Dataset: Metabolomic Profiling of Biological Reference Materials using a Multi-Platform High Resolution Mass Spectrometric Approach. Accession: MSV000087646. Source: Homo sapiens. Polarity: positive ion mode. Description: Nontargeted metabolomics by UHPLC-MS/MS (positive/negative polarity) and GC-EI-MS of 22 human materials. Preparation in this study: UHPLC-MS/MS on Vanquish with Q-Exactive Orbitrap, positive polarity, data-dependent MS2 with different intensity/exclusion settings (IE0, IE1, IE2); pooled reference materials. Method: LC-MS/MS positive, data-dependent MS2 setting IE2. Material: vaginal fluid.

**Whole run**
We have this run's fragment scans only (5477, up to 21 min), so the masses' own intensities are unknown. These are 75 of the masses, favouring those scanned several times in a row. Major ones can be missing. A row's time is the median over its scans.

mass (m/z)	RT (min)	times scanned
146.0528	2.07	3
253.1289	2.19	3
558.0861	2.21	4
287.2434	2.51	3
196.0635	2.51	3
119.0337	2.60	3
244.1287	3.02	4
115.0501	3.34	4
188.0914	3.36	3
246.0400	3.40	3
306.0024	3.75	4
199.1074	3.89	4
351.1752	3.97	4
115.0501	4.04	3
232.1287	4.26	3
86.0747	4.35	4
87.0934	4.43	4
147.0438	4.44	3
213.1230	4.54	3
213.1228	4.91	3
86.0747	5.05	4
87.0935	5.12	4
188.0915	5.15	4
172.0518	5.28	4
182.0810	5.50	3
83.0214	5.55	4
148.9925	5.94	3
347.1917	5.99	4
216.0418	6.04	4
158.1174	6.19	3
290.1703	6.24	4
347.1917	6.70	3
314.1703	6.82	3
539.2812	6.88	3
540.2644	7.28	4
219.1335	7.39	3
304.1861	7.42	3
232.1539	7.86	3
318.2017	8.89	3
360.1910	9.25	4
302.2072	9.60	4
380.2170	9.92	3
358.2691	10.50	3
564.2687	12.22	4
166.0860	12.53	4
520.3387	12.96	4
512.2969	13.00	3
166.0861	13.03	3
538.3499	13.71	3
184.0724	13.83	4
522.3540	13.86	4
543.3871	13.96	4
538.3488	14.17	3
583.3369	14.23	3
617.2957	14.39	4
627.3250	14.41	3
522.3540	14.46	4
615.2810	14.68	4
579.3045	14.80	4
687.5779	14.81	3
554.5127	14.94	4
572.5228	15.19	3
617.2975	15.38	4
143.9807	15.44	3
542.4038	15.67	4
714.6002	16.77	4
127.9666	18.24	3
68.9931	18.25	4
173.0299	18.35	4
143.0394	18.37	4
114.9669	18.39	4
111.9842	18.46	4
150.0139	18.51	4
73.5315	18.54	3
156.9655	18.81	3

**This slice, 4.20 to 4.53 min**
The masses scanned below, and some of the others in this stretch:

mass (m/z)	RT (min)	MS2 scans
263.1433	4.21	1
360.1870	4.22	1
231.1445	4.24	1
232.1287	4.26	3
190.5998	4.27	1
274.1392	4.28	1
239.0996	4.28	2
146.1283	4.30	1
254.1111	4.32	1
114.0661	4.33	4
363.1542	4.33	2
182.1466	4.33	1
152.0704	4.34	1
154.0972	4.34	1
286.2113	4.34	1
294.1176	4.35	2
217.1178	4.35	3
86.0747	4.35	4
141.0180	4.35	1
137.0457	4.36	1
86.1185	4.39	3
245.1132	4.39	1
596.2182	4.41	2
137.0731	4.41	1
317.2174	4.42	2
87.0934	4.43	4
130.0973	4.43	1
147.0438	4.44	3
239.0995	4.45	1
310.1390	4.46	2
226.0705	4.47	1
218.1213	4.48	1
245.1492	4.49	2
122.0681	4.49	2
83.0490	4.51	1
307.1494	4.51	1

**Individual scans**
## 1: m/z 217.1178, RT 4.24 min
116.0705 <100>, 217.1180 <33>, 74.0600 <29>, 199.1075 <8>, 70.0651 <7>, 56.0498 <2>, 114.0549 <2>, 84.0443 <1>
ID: [M+H]+ of C9H16N2O4. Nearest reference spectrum H-thr-pro-oh, CC(O)C(N)C(=O)N1CCCC1C(=O)O; the fit is partial, so an isomer is as likely.
Peaks:
- 217.1180 C9H17N2O4+ precursor
- 199.1075 C9H15N2O3+ (loss of H2O)
- 116.0705 C5H10NO2+ (loss of C4H7NO2)
- 114.0549 C5H8NO2+ (loss of C4H9NO2)
- 84.0443 C4H6NO+ (loss of C5H11NO3)
- 74.0600 C3H8NO+ (loss of C6H9NO3)
- 70.0651 C4H8N+ (loss of C5H9NO4)
- 56.0498 C3H6N+ (loss of C6H11NO4)

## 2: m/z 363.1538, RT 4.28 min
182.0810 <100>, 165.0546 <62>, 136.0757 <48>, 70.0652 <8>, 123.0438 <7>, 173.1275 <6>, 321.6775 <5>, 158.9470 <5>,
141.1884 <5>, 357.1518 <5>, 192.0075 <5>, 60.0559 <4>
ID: The ion is C18H23N2O6+. (p = 1.00).
Peaks:
- 182.0810 C9H12NO3+ (loss of C9H11NO3)
- 173.1275 C8H17N2O2+ (loss of C10H6O4)
- 165.0546 C9H9O3+ (loss of C9H14N2O3)
- 136.0757 C8H10NO+
- 123.0438 C7H7O2+
- 70.0652 C4H8N+

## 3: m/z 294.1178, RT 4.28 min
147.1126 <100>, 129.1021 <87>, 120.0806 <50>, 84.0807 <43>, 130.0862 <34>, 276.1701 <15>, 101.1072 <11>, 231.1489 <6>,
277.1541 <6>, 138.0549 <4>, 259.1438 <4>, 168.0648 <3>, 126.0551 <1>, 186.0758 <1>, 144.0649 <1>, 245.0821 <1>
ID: The ion is C11H20NO8+. This scan alone may not settle the call.

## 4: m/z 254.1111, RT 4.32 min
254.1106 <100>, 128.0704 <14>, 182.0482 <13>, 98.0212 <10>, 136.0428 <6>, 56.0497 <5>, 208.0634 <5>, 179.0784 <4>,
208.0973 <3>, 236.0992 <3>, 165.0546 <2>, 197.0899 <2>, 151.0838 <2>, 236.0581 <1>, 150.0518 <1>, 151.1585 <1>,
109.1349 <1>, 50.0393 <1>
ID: Mass differences fit C2H5NO2 to 179.0784. By mass alone: 128.0704 C6H10NO2+, 56.0497 C3H6N+. Formula: undetermined. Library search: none.

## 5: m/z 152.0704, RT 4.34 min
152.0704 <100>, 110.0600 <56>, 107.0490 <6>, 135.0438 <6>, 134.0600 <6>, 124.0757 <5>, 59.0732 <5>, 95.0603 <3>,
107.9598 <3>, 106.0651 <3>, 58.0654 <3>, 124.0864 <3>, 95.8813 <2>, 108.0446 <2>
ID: The ion is C8H10NO2+. (p = 1.00).
Peaks:
- 152.0704 C8H10NO2+ precursor
- 135.0438 C8H7O2+ (loss of NH3)
- 134.0600 C8H8NO+ (loss of H2O)
- 124.0757 C7H10NO+ (loss of CO)
- 110.0600 C6H8NO+ (loss of C2H2O)
- 107.0490 C7H7O+ (loss of CH3NO)
- 106.0651 C7H8N+ (loss of CH2O2)

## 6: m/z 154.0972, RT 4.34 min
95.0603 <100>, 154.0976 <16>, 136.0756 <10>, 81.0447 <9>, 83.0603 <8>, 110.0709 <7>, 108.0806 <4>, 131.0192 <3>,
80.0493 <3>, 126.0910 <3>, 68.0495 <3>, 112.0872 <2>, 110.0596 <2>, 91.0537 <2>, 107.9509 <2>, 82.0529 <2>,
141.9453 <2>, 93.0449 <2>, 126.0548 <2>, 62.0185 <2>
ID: [M+H]+ of C7H11N3O; best candidate, uncertain: N-Acetylhistamine, CC(=O)NCCc1c[nH]cn1. (p = 0.57).
Possible structures for C7H11N3O [M+H]+ (probability):
- 0.57 N-Acetylhistamine, CC(=O)NCCc1c[nH]cn1
- 0.43 something else
Peaks:
- 154.0976 C7H12N3O+ precursor
- 110.0709 C5H8N3+ (loss of C2H4O)
- 95.0603 C5H7N2+ (loss of C2H5NO)
- 83.0603 C4H7N2+ (loss of C3H5NO)
- 81.0447 C4H5N2+ (loss of C3H7NO)

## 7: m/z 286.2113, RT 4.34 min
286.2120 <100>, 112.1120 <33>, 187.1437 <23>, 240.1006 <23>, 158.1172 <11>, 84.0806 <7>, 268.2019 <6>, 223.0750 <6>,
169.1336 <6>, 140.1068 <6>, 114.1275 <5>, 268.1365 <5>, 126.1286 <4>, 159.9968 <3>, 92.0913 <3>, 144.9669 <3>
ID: Mass differences fit H2O to 268.2019. By mass alone: 169.1336 C9H17N2O+, 158.1172 C8H16NO2+, 140.1068 C8H14NO+, 114.1275 C7H16N+, 112.1120 C7H14N+, 84.0806 C5H10N+. Often a marker: 84.0806 (lysine or pipecolate immonium); isomers are possible. Formula: undetermined. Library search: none.

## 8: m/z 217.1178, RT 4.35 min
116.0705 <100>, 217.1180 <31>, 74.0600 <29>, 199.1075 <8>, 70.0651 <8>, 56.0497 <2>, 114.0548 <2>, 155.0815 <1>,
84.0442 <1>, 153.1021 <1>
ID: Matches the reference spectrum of H-thr-pro-oh. Formula C9H16N2O4, ion [M+H]+, structure CC(O)C(N)C(=O)N1CCCC1C(=O)O. No standard was run, so an isomer is possible.
Peaks:
- 217.1180 C9H17N2O4+ precursor
- 199.1075 C9H15N2O3+ (loss of H2O)
- 155.0815 C7H11N2O2+ (loss of C2H6O2)
- 153.1021 C8H13N2O+ (loss of CH2O2 + H2O)
- 116.0705 C5H10NO2+ (loss of C4H7NO2)
- 114.0548 C5H8NO2+ (loss of C4H9NO2)
- 84.0442 C4H6NO+ (loss of C5H11NO3)
- 74.0600 C3H8NO+ (loss of C6H9NO3)
- 70.0651 C4H8N+ pyrrolinium (proline/pyrrolidine immonium)
- 56.0497 C3H6N+ (loss of C6H11NO4)

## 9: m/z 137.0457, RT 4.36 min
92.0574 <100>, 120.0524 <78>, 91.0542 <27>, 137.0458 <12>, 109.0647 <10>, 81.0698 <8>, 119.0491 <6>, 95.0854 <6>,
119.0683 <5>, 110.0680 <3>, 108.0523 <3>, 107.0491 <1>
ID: C5H5N4O+; most likely C5H4N4O as [M+H]+. No structure assigned. Much of the strong signal is not assigned to this ion.

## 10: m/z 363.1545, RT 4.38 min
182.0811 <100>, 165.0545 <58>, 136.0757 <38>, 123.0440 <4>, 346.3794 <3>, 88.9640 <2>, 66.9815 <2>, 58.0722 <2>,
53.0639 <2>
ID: The ion is C18H23N2O6+. (p = 1.00).
Peaks:
- 182.0811 C9H12NO3+ (loss of C9H11NO3)
- 165.0545 C9H9O3+ (loss of C9H14N2O3)
- 136.0757 C8H10NO+

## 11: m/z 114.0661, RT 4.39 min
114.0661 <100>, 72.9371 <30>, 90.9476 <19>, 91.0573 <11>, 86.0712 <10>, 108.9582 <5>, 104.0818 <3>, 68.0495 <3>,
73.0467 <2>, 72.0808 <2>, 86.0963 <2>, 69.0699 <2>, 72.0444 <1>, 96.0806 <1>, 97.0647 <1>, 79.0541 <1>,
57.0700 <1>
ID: The ion is C4H8N3O+. This scan alone may not settle the call.

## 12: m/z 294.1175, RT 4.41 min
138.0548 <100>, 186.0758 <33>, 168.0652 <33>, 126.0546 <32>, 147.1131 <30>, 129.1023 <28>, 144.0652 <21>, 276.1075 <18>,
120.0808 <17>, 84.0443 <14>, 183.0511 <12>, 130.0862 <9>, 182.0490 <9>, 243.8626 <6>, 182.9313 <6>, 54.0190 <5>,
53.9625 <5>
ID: Likely N-Acetylmuramic Acid, CC(=O)NC1C(O)OC(CO)C(O)C1OC(C)C(=O)O or a close isomer (C11H19NO8, [M+H]+). (p = 0.86). Likely class: Organooxygen compounds.
Possible structures for C11H19NO8 [M+H]+ (probability):
- 0.36 N-Acetylmuramic Acid, CC(=O)NC1C(O)OC(CO)C(O)C1OC(C)C(=O)O
- 0.64 something else
Peaks:
- 276.1075 C11H18NO7+ (loss of H2O)
- 186.0758 C8H12NO4+ (loss of C3H8O4)
- 168.0652 C8H10NO3+
- 144.0652 C6H10NO3+ (loss of C5H10O5)
- 138.0548 C7H8NO2+
- 130.0862 C6H12NO2+ (loss of C5H8O6)
- 126.0546 C6H8NO2+ (loss of C5H12O6)
- 120.0808 C8H10N+
- 84.0443 C4H6NO+

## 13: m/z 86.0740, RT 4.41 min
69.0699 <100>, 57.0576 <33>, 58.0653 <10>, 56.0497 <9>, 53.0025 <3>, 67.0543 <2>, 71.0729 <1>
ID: By mass alone: 69.0699 C5H9+. Formula: undetermined. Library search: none.

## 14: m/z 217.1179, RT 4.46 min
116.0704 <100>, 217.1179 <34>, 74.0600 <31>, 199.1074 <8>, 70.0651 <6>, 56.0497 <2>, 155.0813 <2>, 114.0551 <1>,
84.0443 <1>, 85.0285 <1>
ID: Formula C9H16N2O4, ion [M+H]+. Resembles H-thr-pro-oh (CC(O)C(N)C(=O)N1CCCC1C(=O)O) but not peak for peak; possibly an isomer.
Peaks:
- 217.1179 C9H17N2O4+ precursor
- 199.1074 C9H15N2O3+ (loss of H2O)
- 155.0813 C7H11N2O2+ (loss of C2H6O2)
- 116.0704 C5H10NO2+ (loss of C4H7NO2)
- 114.0551 C5H8NO2+ (loss of C4H9NO2)
- 84.0443 C4H6NO+ (loss of C5H11NO3)
- 74.0600 C3H8NO+ (loss of C6H9NO3)
- 70.0651 C4H8N+ (loss of C5H9NO4)
- 56.0497 C3H6N+ (loss of C6H11NO4)

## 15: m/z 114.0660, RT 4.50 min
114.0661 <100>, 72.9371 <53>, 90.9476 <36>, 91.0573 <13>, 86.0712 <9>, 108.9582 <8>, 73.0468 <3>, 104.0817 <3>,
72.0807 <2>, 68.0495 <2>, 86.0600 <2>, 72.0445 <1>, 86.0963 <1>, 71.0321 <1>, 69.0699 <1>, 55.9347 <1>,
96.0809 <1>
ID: The ion is C4H8N3O+. This scan alone may not settle the call. Much of the strong signal is not assigned to this ion.

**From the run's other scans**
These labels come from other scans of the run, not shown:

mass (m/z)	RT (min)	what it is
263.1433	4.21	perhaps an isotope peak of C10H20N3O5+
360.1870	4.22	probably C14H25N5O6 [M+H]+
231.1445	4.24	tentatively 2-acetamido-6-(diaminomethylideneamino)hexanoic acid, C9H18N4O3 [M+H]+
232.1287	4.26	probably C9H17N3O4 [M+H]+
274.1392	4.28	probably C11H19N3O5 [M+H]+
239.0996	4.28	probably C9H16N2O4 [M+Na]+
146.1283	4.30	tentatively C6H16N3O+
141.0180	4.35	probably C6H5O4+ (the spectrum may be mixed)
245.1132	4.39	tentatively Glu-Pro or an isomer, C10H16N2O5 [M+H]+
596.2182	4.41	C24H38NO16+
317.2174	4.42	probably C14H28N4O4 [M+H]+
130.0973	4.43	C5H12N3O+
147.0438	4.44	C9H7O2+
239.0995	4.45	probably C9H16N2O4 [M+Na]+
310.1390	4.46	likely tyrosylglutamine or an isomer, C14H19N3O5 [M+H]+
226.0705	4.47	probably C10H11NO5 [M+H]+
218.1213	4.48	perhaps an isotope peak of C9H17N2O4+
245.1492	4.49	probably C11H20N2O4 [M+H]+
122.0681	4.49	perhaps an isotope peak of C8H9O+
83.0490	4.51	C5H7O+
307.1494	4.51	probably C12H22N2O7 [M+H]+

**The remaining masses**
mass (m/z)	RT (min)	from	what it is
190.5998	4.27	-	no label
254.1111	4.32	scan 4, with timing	probably [M+Na]+ of the molecule that gives 232.1287 (C9H17N3O4)
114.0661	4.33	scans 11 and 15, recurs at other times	probably C4H8N3O+ (perhaps background, or a peak's tail)
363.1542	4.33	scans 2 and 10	C18H23N2O6+
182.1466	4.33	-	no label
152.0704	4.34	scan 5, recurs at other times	C8H10NO2+ (perhaps background, or a peak's tail)
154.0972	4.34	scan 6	tentatively N-Acetylhistamine, C7H11N3O [M+H]+
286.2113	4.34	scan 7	no label
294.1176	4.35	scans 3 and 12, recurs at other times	likely N-Acetylmuramic Acid or an isomer, C11H19NO8 [M+H]+ (perhaps background, or a peak's tail)
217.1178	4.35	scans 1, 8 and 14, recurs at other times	putatively H-thr-pro-oh, C9H16N2O4 [M+H]+ (perhaps background, or a peak's tail)
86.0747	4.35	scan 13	no label
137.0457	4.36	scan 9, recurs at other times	probably C5H4N4O [M+H]+ (the spectrum may be mixed) (perhaps background, or a peak's tail)
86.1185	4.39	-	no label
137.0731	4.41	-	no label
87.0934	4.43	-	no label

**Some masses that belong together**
- At 4.26 min, 2 masses probably come from one molecule, C9H17N3O4: 232.1287 [M+H]+ and 254.1111 [M+Na]+.